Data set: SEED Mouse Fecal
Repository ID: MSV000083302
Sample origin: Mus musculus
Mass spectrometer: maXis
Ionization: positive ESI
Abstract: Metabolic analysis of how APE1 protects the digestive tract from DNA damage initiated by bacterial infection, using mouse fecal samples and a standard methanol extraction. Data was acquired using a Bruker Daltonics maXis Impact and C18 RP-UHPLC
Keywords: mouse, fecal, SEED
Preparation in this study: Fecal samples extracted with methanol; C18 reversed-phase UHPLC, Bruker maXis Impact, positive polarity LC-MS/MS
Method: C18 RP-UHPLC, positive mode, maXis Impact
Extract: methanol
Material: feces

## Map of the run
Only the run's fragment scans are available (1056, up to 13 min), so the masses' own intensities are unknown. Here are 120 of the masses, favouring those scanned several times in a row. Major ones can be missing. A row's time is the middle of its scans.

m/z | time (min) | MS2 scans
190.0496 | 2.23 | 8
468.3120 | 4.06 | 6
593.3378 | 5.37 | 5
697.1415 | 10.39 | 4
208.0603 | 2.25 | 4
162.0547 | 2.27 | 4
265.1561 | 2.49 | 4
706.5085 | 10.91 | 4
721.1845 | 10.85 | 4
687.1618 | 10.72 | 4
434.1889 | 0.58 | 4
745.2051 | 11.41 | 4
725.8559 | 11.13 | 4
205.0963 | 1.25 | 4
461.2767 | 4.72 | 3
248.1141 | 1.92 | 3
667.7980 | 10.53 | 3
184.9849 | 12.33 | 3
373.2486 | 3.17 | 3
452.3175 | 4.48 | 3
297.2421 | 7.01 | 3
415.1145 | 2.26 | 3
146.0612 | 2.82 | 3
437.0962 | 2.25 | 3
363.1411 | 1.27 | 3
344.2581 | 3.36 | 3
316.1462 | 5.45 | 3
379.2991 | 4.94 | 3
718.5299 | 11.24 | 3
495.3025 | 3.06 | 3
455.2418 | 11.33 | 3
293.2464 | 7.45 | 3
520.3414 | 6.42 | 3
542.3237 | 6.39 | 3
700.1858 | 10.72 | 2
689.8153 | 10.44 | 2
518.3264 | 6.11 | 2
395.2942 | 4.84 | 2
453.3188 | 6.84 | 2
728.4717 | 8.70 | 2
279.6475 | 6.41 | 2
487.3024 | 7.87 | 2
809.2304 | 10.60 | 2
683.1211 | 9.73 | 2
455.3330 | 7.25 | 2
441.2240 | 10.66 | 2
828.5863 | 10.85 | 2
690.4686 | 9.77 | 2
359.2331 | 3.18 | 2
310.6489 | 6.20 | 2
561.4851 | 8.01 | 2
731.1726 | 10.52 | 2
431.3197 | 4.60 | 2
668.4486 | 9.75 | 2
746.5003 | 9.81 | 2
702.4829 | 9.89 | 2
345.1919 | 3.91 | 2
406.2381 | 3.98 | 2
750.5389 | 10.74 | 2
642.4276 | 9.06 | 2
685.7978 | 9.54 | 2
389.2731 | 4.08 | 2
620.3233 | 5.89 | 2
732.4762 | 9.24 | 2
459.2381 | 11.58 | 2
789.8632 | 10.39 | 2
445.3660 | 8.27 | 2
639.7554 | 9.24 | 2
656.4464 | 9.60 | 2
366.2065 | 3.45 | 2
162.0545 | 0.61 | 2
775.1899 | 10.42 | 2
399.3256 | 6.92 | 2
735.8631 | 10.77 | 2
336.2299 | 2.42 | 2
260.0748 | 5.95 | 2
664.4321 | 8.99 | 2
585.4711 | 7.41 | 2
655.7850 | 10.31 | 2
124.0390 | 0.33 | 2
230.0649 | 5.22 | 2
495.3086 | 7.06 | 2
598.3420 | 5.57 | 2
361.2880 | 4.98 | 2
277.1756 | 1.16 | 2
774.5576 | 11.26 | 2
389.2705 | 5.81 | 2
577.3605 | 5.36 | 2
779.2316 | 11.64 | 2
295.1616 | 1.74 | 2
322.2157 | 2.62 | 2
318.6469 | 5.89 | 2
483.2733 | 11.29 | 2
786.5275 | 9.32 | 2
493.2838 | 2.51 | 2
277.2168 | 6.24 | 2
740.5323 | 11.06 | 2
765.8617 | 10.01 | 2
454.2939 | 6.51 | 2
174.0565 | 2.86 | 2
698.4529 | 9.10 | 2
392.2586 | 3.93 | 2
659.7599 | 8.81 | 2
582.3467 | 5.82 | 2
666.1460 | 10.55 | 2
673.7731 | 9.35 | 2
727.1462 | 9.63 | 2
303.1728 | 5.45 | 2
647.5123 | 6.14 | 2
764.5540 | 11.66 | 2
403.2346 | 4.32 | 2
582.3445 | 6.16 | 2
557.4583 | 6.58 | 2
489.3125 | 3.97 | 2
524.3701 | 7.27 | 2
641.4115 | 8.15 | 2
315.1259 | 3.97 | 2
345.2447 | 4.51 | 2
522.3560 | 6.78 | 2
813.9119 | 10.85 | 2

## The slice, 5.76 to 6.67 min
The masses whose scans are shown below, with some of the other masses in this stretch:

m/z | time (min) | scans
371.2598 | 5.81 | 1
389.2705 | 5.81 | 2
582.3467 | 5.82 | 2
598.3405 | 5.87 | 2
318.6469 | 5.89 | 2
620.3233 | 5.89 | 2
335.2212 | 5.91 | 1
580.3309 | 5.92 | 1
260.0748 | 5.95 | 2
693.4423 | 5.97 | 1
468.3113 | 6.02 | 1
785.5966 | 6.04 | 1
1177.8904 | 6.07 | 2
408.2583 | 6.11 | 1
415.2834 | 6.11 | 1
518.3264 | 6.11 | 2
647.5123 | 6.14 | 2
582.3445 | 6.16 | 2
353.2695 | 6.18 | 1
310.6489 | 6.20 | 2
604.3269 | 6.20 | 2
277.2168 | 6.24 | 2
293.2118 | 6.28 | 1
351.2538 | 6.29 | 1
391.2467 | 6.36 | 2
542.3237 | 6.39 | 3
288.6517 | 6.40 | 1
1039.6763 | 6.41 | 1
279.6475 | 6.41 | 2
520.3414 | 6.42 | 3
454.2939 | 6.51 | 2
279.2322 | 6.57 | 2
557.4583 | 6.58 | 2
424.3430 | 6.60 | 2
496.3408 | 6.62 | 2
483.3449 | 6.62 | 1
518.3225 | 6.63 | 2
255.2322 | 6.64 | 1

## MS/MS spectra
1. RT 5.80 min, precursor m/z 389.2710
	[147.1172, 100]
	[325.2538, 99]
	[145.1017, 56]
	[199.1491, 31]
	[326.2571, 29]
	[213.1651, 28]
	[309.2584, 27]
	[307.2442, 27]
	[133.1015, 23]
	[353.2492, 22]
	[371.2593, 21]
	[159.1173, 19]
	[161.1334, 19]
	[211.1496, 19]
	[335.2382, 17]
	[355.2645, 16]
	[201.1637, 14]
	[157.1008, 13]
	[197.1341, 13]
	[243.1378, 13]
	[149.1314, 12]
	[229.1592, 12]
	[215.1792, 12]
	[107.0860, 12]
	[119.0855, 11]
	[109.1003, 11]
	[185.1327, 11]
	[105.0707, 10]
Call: [M+H]+ of C24H36O4; best candidate, uncertain: 3,12-Diketocholanic acid, CC(CCC(=O)O)C1CCC2C3CCC4CC(=O)CCC4(C)C3CC(=O)C12C. Confidence 0.68. Likely class: Steroids and steroid derivatives.
Ranked candidates for C24H36O4 [M+H]+:
  3,12-Diketocholanic acid, CC(CCC(=O)O)C1CCC2C3CCC4CC(=O)CCC4(C)C3CC(=O)C12C 0.68
  7,12-Dioxo-5beta-cholan-24-oic acid, CC(CCC(=O)O)C1CCC2C3C(=O)CC4CCCCC4(C)C3CC(=O)C12C 0.03
  something else 0.29
Fragment ions:
  105.0707 C8H9+
  107.0860 C8H11+
  109.1003 C8H13+
  119.0855 C9H11+
  133.1015 C10H13+
  145.1017 C11H13+
  147.1172 C11H15+
  149.1314 C11H17+
  157.1008 C12H13+
  159.1173 C12H15+
  161.1334 C12H17+
  185.1327 C14H17+
  197.1341 C15H17+
  199.1491 C15H19+
  201.1637 C15H21+
  211.1496 C16H19+
  213.1651 C16H21+
  215.1792 C16H23+
  229.1592 C16H21O+
  243.1378 C16H19O2+
  307.2442 C23H31+
  309.2584 C23H33+ (loss of CH4O4)
  325.2538 C23H33O+ (loss of CH2O2 + H2O)
  335.2382 C24H31O+ (loss of 3 H2O)
  353.2492 C24H33O2+ (loss of 2 H2O)
  371.2593 C24H35O3+ (loss of H2O)

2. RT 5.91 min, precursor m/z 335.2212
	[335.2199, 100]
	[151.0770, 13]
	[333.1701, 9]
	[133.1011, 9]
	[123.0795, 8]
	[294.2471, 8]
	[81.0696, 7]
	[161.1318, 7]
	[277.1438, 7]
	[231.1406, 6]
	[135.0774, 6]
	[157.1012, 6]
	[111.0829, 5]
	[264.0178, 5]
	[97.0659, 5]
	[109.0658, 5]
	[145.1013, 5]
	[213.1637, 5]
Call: Composition C20H31O4+; not identified further. Confidence 0.91.
Fragment ions:
  81.0696 C6H9+
  97.0659 C6H9O+
  109.0658 C7H9O+
  123.0795 C8H11O+
  133.1011 C10H13+
  145.1013 C11H13+
  151.0770 C9H11O2+
  157.1012 C12H13+
  161.1318 C12H17+
  213.1637 C16H21+
  231.1406 C15H19O2+
  277.1438 C16H21O4+ (loss of C4H10)
  335.2199 C20H31O4+ (precursor)

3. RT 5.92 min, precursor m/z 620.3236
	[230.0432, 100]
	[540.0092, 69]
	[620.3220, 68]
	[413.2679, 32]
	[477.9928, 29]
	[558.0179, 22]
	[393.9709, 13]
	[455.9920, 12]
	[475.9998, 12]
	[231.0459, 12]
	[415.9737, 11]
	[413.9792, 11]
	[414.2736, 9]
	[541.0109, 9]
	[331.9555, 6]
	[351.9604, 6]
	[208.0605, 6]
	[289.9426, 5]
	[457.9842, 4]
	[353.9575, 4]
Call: Ion formula probably C34H47NNaO8+. Another ion of the same compound would help confirm this.

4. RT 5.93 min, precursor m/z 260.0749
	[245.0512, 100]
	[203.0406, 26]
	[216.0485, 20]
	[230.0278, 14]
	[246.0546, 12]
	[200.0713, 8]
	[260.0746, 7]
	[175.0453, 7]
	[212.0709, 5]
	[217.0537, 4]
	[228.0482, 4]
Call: Ion C14H14NO2S+, likely [M+H]+ of C14H13NO2S; structure open. Confidence 0.88.
Fragment ions:
  200.0713 C12H10NO2+ (loss of C2H4S)
  212.0709 C13H10NO2+ (loss of CH4S)
  216.0485 C12H10NOS+ (loss of C2H4O)
  228.0482 C13H10NOS+ (loss of CH4O)
  230.0278 C12H8NO2S+ (loss of C2H6)
  260.0746 C14H14NO2S+ (precursor)

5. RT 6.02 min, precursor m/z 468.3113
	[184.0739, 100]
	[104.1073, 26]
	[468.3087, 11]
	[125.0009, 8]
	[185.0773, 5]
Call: Composition C22H47NO7P+; not identified further. Confidence 1.00. Likely class: Glycerophospholipids.
Fragment ions:
  104.1073 C5H14NO+
  125.0009 C2H6O4P+
  468.3087 C22H47NO7P+ (precursor)

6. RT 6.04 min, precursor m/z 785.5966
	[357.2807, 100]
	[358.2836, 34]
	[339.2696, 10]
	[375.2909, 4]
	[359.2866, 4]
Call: Ion formula probably C48H81O8+. This scan alone may not settle the call. Confidence 0.71.
Ranked candidates for C24H40O4 [2M+H]+:
  Hyodeoxycholic acid, CC(CCC(=O)O)C1CCC2C3CC(O)C4CC(O)CCC4(C)C3CCC12C 0.27
  ChenoDeoxyCholic acid, CC(CCC(=O)O)C1CCC2C3C(O)CC4CC(O)CCC4(C)C3CCC12C 0.08
  something else 0.65
Fragment ions:
  339.2696 C24H35O+
  357.2807 C24H37O2+
  375.2909 C24H39O3+

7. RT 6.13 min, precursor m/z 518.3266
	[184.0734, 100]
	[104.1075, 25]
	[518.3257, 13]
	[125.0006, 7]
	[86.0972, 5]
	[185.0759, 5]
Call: Ion C26H49NO7P+, likely [M+H]+ of C26H48NO7P; structure open. Confidence 0.89. Likely class: Glycerophospholipids.
Fragment ions:
  86.0972 C5H12N+
  104.1075 C5H14NO+
  125.0006 C2H6O4P+
  184.0734 C5H15NO4P+
  518.3257 C26H49NO7P+ (precursor)

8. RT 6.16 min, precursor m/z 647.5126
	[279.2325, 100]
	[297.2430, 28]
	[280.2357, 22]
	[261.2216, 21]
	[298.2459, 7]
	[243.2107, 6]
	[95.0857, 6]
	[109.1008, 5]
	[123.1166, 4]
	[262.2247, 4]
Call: Ion formula probably C36H71O9+. Confidence 0.57.
Fragment ions:
  95.0857 C7H11+
  109.1008 C8H13+
  123.1166 C9H15+
  243.2107 C18H27+
  261.2216 C18H29O+
  279.2325 C18H31O2+
  297.2430 C18H33O3+

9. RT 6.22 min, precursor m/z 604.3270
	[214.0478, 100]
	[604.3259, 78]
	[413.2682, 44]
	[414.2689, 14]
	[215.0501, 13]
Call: Ion formula probably C34H47NNaO7+. Confidence 0.64.
Ranked candidates for C34H47NO7 [M+Na]+:
  CC(CCC(=O)O)C1CCC2C3C(O)CC4CC(OC(=O)CC5C(=O)Nc6ccccc65)CCC4(C)C3CC(O)C12C (in silico) 0.23
  something else 0.77

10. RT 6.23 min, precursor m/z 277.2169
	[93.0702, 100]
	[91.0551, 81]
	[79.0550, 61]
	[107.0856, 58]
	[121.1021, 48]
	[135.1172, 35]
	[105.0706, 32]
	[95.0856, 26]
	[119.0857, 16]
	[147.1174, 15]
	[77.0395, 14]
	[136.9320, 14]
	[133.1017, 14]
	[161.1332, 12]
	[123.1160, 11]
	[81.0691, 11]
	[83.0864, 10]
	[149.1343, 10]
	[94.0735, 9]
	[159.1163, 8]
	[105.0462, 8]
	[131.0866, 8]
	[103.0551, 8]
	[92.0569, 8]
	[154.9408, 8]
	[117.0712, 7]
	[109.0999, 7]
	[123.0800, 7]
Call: Composition C18H29O2+; not identified further. Confidence 1.00. Likely class: Fatty Acyls.
Fragment ions:
  77.0395 C6H5+
  79.0550 C6H7+
  81.0691 C6H9+
  83.0864 C6H11+
  91.0551 C7H7+
  93.0702 C7H9+
  95.0856 C7H11+
  103.0551 C8H7+
  105.0706 C8H9+
  107.0856 C8H11+
  109.0999 C8H13+
  117.0712 C9H9+
  119.0857 C9H11+
  121.1021 C9H13+
  123.0800 C8H11O+
  123.1160 C9H15+
  131.0866 C10H11+
  133.1017 C10H13+
  135.1172 C10H15+
  147.1174 C11H15+
  149.1343 C11H17+
  159.1163 C12H15+
  161.1332 C12H17+

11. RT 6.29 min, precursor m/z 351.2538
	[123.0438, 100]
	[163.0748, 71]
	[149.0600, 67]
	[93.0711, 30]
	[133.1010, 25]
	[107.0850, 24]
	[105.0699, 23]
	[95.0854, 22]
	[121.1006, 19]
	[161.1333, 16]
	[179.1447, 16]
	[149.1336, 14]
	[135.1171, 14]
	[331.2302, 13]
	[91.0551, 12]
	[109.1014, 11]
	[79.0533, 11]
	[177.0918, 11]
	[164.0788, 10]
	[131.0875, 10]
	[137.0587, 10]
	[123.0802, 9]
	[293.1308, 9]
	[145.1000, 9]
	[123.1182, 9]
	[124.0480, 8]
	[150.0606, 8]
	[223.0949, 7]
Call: Composition C21H35O4+; not identified further. Confidence 0.98.
Fragment ions:
  79.0533 C6H7+
  91.0551 C7H7+
  93.0711 C7H9+
  95.0854 C7H11+
  105.0699 C8H9+
  107.0850 C8H11+
  109.1014 C8H13+
  121.1006 C9H13+
  123.0438 C7H7O2+
  123.0802 C8H11O+
  123.1182 C9H15+
  131.0875 C10H11+
  133.1010 C10H13+
  135.1171 C10H15+
  137.0587 C8H9O2+
  145.1000 C11H13+
  149.0600 C9H9O2+
  149.1336 C11H17+
  161.1333 C12H17+
  163.0748 C10H11O2+
  177.0918 C11H13O2+
  179.1447 C12H19O+
  223.0949 C12H15O4+

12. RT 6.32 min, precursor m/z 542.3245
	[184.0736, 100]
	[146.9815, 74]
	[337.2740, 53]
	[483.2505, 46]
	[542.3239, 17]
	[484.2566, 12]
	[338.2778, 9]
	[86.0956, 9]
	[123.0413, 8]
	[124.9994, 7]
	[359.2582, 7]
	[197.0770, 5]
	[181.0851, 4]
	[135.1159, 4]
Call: Ion formula probably C26H50NNaO7P+. Confidence 0.87. Likely class: Glycerophospholipids.
Fragment ions:
  86.0956 C5H12N+
  123.0413 C5H8NaO2+
  146.9815 C2H5NaO4P+
  197.0770 C8H14NaO4+
  483.2505 C23H41NaO7P+ (loss of C3H9N)
  542.3239 C26H50NNaO7P+ (precursor)

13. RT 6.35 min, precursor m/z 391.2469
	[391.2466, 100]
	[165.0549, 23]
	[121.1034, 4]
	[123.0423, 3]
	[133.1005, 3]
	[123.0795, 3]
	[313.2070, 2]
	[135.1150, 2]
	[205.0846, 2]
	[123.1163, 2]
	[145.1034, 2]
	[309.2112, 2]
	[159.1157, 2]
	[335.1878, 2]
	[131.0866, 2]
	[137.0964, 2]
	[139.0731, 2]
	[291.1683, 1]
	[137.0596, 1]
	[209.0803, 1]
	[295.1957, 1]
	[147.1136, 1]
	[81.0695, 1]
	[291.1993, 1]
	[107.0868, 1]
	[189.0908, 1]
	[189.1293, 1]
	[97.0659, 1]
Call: Composition C23H35O5+; not identified further. Confidence 0.90.
Fragment ions:
  81.0695 C6H9+
  97.0659 C6H9O+
  107.0868 C8H11+
  123.0423 C7H7O2+
  123.0795 C8H11O+
  123.1163 C9H15+
  131.0866 C10H11+
  133.1005 C10H13+
  137.0596 C8H9O2+
  137.0964 C9H13O+
  159.1157 C12H15+
  165.0549 C9H9O3+
  189.0908 C12H13O2+
  189.1293 C13H17O+
  205.0846 C12H13O3+
  209.0803 C11H13O4+
  291.1993 C18H27O3+
  335.1878 C19H27O5+ (loss of C4H8)
  391.2466 C23H35O5+ (precursor)

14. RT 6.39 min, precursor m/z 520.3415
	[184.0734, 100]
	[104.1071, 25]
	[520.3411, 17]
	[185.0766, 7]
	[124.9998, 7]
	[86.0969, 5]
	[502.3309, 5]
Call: Ion C26H51NO7P+, likely [M+H]+ of C26H50NO7P; structure open. Confidence 0.98. Likely class: Glycerophospholipids.
Fragment ions:
  86.0969 C5H12N+
  104.1071 C5H14NO+
  124.9998 C2H6O4P+
  184.0734 C5H15NO4P+
  502.3309 C26H49NO6P+ (loss of H2O)
  520.3411 C26H51NO7P+ (precursor)

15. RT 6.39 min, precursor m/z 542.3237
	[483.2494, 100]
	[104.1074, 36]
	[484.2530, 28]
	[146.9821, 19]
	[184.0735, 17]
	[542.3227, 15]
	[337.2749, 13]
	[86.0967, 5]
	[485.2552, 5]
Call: Appears at about the same time as scan 14, and together they fit one molecule, C26H50NO7P, as [M+H]+ there and [M+Na]+ here. The ion is then C26H50NNaO7P+.
Fragment ions:
  86.0967 C5H12N+
  104.1074 C5H14NO+
  146.9821 C2H5NaO4P+
  483.2494 C23H41NaO7P+ (loss of C3H9N)
  542.3227 C26H50NNaO7P+ (precursor)

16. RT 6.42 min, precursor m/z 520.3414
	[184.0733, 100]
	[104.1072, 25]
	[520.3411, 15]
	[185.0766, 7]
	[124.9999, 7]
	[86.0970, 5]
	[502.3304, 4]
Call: Ion C26H51NO7P+, likely [M+H]+ of C26H50NO7P; structure open. Confidence 0.98. Likely class: Glycerophospholipids.
Fragment ions:
  86.0970 C5H12N+
  104.1072 C5H14NO+
  124.9999 C2H6O4P+
  184.0733 C5H15NO4P+
  502.3304 C26H49NO6P+ (loss of H2O)
  520.3411 C26H51NO7P+ (precursor)

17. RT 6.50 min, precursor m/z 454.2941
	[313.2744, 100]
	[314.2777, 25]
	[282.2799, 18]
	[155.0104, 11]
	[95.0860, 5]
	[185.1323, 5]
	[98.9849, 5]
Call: Probably LPE 16:0, C21H44NO7P, as [M+H]+. Confidence 0.81.
Fragment ions:
  95.0860 C7H11+
  98.9849 H4O4P+
  155.0104 C3H8O5P+
  185.1323 C14H17+
  282.2799 C18H36NO+
  313.2744 C19H37O3+

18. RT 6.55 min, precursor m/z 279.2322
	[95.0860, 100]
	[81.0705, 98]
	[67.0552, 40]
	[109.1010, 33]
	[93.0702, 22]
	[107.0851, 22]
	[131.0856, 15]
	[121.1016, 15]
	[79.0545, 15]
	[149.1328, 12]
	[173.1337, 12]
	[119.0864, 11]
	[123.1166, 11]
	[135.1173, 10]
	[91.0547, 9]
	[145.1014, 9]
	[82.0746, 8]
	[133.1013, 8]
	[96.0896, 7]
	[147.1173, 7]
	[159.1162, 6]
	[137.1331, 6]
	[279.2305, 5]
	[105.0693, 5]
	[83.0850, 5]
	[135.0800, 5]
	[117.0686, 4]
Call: Probably FA 18:3, C18H30O2, as [M+H]+. Confidence 0.81.
Fragment ions:
  67.0552 C5H7+
  79.0545 C6H7+
  81.0705 C6H9+
  83.0850 C6H11+
  91.0547 C7H7+
  93.0702 C7H9+
  95.0860 C7H11+
  105.0693 C8H9+
  107.0851 C8H11+
  109.1010 C8H13+
  117.0686 C9H9+
  119.0864 C9H11+
  121.1016 C9H13+
  123.1166 C9H15+
  131.0856 C10H11+
  133.1013 C10H13+
  135.0800 C9H11O+
  135.1173 C10H15+
  137.1331 C10H17+
  145.1014 C11H13+
  147.1173 C11H15+
  149.1328 C11H17+
  279.2305 C18H31O2+ (precursor)

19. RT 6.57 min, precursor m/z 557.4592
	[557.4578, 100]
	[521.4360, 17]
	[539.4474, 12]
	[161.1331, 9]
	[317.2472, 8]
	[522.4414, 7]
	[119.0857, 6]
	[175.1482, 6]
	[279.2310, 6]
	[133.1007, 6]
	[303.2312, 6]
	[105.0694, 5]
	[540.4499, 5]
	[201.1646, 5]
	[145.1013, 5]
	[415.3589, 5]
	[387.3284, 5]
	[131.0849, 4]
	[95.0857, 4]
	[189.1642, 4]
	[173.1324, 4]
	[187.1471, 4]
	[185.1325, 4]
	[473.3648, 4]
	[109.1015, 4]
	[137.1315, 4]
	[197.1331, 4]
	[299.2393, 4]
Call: Appears at about the same time as scan 18, and together they fit one molecule, C18H30O2, as [M+H]+ there and [2M+H]+ here. The ion is then C36H61O4+.
Fragment ions:
  95.0857 C7H11+
  105.0694 C8H9+
  109.1015 C8H13+
  119.0857 C9H11+
  131.0849 C10H11+
  133.1007 C10H13+
  137.1315 C10H17+
  145.1013 C11H13+
  161.1331 C12H17+
  173.1324 C13H17+
  175.1482 C13H19+
  185.1325 C14H17+
  187.1471 C14H19+
  189.1642 C14H21+
  197.1331 C15H17+
  201.1646 C15H21+
  279.2310 C18H31O2+
  299.2393 C21H31O+
  303.2312 C20H31O2+
  317.2472 C21H33O2+
  387.3284 C26H43O2+
  415.3589 C28H47O2+
  473.3648 C30H49O4+ (loss of C6H12)
  521.4360 C36H57O2+ (loss of 2 H2O)
  539.4474 C36H59O3+ (loss of H2O)
  557.4578 C36H61O4+ (precursor)

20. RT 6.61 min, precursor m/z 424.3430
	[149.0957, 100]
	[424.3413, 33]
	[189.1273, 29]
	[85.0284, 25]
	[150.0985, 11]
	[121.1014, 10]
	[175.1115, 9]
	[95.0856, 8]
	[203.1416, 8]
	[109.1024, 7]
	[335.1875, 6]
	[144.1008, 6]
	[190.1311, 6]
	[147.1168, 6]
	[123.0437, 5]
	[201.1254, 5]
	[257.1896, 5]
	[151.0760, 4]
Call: Probably CAR 18:2, C25H46NO4, as [M]+. This scan alone may not settle the call. Confidence 0.79.
Fragment ions:
  85.0284 C4H5O2+
  95.0856 C7H11+
  109.1024 C8H13+
  121.1014 C9H13+
  123.0437 C7H7O2+
  144.1008 C7H14NO2+
  147.1168 C11H15+
  149.0957 C10H13O+
  151.0760 C9H11O2+
  175.1115 C12H15O+
  189.1273 C13H17O+
  201.1254 C14H17O+
  203.1416 C14H19O+
  424.3413 C25H46NO4+ (precursor)

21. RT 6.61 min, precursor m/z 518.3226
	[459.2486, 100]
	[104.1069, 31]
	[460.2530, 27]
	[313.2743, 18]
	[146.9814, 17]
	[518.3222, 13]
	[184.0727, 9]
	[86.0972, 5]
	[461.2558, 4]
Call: Lipid LPC 16:0 (C24H50NO7P, [M+Na]+); chains and positions are not fixed. Confidence 0.96.
Fragment ions:
  86.0972 C5H12N+
  104.1069 C5H14NO+
  146.9814 C2H5NaO4P+
  313.2743 C19H37O3+
  459.2486 C21H41NaO7P+ (loss of C3H9N)
  518.3222 C24H50NNaO7P+ (precursor)

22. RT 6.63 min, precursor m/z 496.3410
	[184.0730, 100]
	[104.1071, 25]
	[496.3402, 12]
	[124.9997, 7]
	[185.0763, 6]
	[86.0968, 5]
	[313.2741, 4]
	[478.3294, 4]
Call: Appears at about the same time as scan 21, and the two masses fit one molecule, C24H50NO7P, as [M+Na]+ there and [M+H]+ here. The ion is then C24H51NO7P+.
Fragment ions:
  86.0968 C5H12N+
  104.1071 C5H14NO+
  124.9997 C2H6O4P+
  184.0730 C5H15NO4P+
  313.2741 C19H37O3+
  478.3294 C24H49NO6P+ (loss of H2O)
  496.3402 C24H51NO7P+ (precursor)

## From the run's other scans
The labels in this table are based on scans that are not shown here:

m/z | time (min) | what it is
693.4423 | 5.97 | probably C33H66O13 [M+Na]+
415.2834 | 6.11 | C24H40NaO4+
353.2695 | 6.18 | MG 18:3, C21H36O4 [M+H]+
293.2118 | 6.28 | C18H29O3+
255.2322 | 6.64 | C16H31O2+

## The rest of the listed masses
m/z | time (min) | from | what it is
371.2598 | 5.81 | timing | probably [M+H-H2O]+ of the molecule that gives 389.2705 (tentatively 3,12-Diketocholanic acid)
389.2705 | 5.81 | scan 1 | tentatively 3,12-Diketocholanic acid, C24H36O4 [M+H]+
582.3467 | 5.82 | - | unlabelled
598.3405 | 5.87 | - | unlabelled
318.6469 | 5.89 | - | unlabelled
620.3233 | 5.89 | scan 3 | tentatively C34H47NNaO8+
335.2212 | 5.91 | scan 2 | C20H31O4+
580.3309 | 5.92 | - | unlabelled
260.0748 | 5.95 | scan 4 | probably C14H13NO2S [M+H]+
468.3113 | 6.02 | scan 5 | C22H47NO7P+
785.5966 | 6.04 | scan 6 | tentatively C48H81O8+
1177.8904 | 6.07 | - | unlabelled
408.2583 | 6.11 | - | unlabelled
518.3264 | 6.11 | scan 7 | probably C26H48NO7P [M+H]+
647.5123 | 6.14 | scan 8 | tentatively C36H71O9+
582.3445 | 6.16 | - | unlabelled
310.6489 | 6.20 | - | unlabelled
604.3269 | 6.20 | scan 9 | tentatively C34H47NNaO7+
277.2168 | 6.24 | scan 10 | C18H29O2+
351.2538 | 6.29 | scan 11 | C21H35O4+
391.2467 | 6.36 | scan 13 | C23H35O5+
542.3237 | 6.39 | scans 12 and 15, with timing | probably [M+Na]+ of the molecule that gives 520.3414 (C26H50NO7P)
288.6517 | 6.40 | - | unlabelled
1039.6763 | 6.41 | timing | probably [2M+H]+ of the molecule that gives 520.3414 (C26H50NO7P)
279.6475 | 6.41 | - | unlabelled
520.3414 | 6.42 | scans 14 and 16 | probably C26H50NO7P [M+H]+
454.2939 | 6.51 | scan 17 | likely LPE 16:0, C21H44NO7P [M+H]+
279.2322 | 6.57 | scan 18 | likely FA 18:3, C18H30O2 [M+H]+
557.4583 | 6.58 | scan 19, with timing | probably [2M+H]+ of the molecule that gives 279.2322 (likely FA 18:3)
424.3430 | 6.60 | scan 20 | likely CAR 18:2, C25H46NO4 [M]+
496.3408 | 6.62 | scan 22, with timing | probably [M+H]+ of the molecule that gives 518.3225 (LPC 16:0)
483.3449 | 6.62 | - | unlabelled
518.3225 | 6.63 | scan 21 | LPC 16:0, C24H50NO7P [M+Na]+

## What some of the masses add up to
- At 5.81 min, 2 masses probably come from one molecule, tentatively 3,12-Diketocholanic acid (C24H36O4): 389.2705 [M+H]+ and 371.2598 [M+H-H2O]+.
- At 6.42 min, 3 masses probably come from one molecule, C26H50NO7P: 520.3414 [M+H]+, 542.3237 [M+Na]+ and 1039.6763 [2M+H]+.
- At 6.57 min, 2 masses probably come from one molecule, likely FA 18:3 (C18H30O2): 279.2322 [M+H]+ and 557.4583 [2M+H]+.
- At 6.63 min, 2 masses probably come from one molecule, LPC 16:0 (C24H50NO7P): 518.3225 [M+Na]+ and 496.3408 [M+H]+.